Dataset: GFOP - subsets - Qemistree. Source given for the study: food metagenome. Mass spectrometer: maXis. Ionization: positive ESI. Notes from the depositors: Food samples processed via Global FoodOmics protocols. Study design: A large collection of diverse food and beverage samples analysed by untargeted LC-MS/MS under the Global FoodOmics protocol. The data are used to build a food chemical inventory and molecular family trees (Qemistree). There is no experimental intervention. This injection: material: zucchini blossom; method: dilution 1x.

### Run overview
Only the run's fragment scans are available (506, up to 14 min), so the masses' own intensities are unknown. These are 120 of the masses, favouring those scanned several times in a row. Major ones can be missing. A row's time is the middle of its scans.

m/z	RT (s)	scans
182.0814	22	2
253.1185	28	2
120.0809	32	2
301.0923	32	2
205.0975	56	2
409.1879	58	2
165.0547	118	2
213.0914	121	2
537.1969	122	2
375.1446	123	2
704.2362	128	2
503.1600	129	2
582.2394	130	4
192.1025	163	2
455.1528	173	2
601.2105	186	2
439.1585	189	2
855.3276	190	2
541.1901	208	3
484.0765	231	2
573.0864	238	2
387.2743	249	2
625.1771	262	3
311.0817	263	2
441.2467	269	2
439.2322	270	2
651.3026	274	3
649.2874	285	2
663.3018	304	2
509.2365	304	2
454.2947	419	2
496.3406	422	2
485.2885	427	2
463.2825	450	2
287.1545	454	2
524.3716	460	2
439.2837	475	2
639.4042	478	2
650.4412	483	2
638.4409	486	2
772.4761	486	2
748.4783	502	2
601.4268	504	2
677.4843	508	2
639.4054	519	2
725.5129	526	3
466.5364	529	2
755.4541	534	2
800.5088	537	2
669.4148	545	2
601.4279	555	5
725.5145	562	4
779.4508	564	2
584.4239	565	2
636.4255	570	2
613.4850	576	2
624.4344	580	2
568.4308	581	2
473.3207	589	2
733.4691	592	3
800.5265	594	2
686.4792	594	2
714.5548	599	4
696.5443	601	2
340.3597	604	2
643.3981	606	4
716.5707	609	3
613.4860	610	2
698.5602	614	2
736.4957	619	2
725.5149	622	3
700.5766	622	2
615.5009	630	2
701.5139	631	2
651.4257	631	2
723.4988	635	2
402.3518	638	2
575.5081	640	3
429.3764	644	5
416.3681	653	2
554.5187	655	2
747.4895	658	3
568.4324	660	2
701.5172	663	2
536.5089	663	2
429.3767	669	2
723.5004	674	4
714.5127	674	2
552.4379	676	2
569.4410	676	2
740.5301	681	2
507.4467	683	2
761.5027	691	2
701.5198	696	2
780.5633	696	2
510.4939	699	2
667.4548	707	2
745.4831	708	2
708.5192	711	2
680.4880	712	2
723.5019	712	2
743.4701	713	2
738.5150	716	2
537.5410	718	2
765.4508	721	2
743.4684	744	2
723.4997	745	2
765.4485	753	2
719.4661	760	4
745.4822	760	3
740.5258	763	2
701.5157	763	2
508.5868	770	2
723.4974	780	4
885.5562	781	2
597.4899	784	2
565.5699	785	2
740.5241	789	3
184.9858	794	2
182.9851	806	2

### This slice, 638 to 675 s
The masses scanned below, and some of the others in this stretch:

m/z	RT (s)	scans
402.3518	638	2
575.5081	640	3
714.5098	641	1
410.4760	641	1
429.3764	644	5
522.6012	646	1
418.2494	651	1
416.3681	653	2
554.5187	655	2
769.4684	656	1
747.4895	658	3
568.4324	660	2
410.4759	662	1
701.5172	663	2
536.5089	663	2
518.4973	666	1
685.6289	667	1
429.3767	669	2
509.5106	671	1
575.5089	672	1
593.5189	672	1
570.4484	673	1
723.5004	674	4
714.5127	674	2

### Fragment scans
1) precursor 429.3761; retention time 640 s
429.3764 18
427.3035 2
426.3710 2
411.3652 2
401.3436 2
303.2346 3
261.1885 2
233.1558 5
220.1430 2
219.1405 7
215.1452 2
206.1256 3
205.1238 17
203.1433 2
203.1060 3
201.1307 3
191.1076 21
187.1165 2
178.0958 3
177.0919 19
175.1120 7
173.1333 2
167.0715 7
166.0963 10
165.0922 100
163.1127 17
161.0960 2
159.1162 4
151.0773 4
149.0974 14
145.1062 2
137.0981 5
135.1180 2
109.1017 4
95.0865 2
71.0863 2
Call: Best ion formula, uncertain: C29H49O2+. This scan alone may not settle the call.

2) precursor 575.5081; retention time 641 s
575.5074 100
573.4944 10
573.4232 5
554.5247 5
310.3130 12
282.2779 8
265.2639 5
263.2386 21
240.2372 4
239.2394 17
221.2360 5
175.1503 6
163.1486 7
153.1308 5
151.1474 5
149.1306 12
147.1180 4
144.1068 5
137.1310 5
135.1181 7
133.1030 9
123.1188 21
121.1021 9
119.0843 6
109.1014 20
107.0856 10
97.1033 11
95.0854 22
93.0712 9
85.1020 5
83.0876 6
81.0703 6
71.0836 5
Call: The ion is C37H67O4+. This scan alone may not settle the call.

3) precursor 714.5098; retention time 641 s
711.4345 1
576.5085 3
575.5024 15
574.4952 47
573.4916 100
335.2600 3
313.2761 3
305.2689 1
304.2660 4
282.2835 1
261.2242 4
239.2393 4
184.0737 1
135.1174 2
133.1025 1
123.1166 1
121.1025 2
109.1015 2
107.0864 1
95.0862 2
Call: PE 34:3, C39H72NO8P, [M+H]+; phosphatidylethanolamine by its class-specific fragments.
Peaks: m/z 575.5024 C37H67O4+; m/z 573.4916 C37H65O4+

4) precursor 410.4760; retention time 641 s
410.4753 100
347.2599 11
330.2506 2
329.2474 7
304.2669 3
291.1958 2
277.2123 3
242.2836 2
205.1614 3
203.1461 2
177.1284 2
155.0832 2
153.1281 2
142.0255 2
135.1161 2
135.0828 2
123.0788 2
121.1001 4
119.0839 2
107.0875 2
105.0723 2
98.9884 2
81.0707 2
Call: Small ions: 153.1281 C10H17O+, 135.1161 C10H15+, 81.0707 C6H9+. Formula: undetermined. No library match.

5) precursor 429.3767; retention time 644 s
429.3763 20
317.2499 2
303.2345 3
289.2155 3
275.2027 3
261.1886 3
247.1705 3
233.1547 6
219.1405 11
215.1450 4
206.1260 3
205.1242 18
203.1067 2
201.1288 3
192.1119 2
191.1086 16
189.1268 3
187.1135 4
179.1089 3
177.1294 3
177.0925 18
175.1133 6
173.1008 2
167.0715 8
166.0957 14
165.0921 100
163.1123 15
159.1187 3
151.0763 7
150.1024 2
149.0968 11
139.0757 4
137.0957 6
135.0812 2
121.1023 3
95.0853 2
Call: Small ions: 165.0921 C10H13O2+, 163.1123 C11H15O+, 151.0763 C9H11O2+, 149.0968 C10H13O+. Formula: undetermined. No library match.

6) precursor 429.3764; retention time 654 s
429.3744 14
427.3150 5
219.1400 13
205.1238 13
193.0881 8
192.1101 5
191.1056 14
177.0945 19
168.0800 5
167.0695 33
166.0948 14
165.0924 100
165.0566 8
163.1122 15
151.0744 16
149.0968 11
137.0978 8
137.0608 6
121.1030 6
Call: Best ion formula, uncertain: C29H49O2+. This scan alone may not settle the call.

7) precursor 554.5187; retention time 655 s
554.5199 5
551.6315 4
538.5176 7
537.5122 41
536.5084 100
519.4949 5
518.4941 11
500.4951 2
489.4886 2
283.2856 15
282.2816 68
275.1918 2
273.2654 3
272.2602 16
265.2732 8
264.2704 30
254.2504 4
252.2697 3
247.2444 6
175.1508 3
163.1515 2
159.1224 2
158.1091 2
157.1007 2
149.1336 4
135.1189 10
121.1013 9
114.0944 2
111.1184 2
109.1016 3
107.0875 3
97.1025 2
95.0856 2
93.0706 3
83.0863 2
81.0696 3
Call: The ion is C34H68NO4+.

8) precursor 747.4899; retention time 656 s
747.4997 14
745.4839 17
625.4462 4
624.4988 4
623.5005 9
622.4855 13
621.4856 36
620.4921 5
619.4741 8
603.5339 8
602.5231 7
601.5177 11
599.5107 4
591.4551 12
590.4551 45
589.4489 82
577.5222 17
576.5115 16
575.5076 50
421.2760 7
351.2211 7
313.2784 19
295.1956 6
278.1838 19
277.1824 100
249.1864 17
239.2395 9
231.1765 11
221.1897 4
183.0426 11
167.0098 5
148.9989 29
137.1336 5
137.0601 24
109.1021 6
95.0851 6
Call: Small ions: 109.1021 C8H13+, 95.0851 C7H11+. Formula: undetermined. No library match.

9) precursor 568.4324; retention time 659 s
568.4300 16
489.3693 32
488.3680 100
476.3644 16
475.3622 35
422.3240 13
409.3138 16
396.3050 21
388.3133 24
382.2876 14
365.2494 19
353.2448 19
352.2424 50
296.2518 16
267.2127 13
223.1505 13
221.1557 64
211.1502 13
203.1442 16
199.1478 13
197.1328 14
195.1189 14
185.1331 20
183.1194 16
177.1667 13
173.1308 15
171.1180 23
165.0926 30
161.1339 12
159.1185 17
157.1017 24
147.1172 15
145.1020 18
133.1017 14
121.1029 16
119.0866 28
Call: Small ions: 171.1180 C13H15+, 157.1017 C12H13+, 147.1172 C11H15+, 145.1020 C11H13+, 133.1017 C10H13+. Formula: undetermined. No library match.

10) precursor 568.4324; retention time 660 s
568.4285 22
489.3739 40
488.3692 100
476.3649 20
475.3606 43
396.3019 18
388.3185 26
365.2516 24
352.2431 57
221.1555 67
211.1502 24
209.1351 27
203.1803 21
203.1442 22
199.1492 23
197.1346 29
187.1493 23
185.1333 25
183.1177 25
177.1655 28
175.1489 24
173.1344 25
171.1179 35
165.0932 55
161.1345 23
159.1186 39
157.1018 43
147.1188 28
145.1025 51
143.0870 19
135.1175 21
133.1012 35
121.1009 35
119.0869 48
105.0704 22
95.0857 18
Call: Small ions: 171.1179 C13H15+, 157.1018 C12H13+, 135.1175 C10H15+, 133.1012 C10H13+, 121.1009 C9H13+, 105.0704 C8H9+, 95.0857 C7H11+. Formula: undetermined. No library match.

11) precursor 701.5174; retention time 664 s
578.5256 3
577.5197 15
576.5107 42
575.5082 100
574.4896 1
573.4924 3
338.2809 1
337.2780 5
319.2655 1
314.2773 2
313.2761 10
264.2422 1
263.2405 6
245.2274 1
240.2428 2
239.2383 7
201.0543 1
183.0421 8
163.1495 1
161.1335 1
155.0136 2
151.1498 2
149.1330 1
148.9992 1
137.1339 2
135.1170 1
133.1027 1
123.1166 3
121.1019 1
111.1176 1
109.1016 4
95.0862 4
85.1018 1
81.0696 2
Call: The ion is C39H74O8P+.

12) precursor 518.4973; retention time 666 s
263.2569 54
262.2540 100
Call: Likely formula C34H65NO3 ([M+H-H2O]+, ion C34H64NO2+). This scan alone may not settle the call. (p = 0.86).
Peaks: m/z 262.2540 C18H32N+

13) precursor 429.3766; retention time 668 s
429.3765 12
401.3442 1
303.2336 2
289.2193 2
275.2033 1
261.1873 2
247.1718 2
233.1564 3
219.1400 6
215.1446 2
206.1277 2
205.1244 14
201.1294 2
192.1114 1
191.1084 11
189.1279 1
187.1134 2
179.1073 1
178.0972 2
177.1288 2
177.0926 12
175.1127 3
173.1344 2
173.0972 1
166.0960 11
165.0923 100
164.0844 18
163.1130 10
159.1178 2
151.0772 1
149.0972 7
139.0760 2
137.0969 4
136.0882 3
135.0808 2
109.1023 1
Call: Best ion formula, uncertain: C29H49O2+. This scan alone may not settle the call.

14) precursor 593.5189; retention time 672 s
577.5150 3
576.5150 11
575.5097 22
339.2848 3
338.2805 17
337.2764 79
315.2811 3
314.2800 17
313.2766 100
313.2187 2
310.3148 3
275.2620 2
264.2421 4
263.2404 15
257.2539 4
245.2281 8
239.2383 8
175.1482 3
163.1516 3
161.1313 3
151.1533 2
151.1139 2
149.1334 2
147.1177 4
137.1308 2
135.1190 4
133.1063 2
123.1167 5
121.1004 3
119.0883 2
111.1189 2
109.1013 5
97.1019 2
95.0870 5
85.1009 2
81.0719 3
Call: Mass differences fit H2O to 575.5097. Small ions: 109.1013 C8H13+. Candidate ion formulas, none certain: C36H70N2O2P+, score 0.29. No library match.

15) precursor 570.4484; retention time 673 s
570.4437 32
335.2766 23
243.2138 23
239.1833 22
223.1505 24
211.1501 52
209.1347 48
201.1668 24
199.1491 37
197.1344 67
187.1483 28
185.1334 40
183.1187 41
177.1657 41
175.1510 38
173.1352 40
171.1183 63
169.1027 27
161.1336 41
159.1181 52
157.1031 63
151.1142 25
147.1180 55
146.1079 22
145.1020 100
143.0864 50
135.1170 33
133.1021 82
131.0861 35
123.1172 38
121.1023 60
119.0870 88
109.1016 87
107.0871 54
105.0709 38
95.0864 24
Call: Small ions: 161.1336 C12H17+, 145.1020 C11H13+, 143.0864 C11H11+, 135.1170 C10H15+, 133.1021 C10H13+, 131.0861 C10H11+, 123.1172 C9H15+, 109.1016 C8H13+, 105.0709 C8H9+, 95.0864 C7H11+. Formula: undetermined. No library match.

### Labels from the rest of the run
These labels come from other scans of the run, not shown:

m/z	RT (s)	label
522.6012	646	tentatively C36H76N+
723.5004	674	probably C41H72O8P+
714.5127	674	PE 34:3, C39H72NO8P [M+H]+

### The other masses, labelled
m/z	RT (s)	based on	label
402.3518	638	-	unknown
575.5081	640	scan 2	probably C37H67O4+
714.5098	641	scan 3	PE 34:3, C39H72NO8P [M+H]+
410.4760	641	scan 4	unknown
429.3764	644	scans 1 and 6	tentatively C29H49O2+
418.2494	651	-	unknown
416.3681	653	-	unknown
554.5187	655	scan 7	probably C34H68NO4+
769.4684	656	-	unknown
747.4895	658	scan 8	unknown
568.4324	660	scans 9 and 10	unknown
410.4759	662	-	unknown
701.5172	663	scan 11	probably C39H74O8P+
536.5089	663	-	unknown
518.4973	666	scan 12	probably C34H65NO3 [M+H-H2O]+
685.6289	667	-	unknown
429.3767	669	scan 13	tentatively C29H49O2+
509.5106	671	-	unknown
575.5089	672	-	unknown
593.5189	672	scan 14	unknown
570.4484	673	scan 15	unknown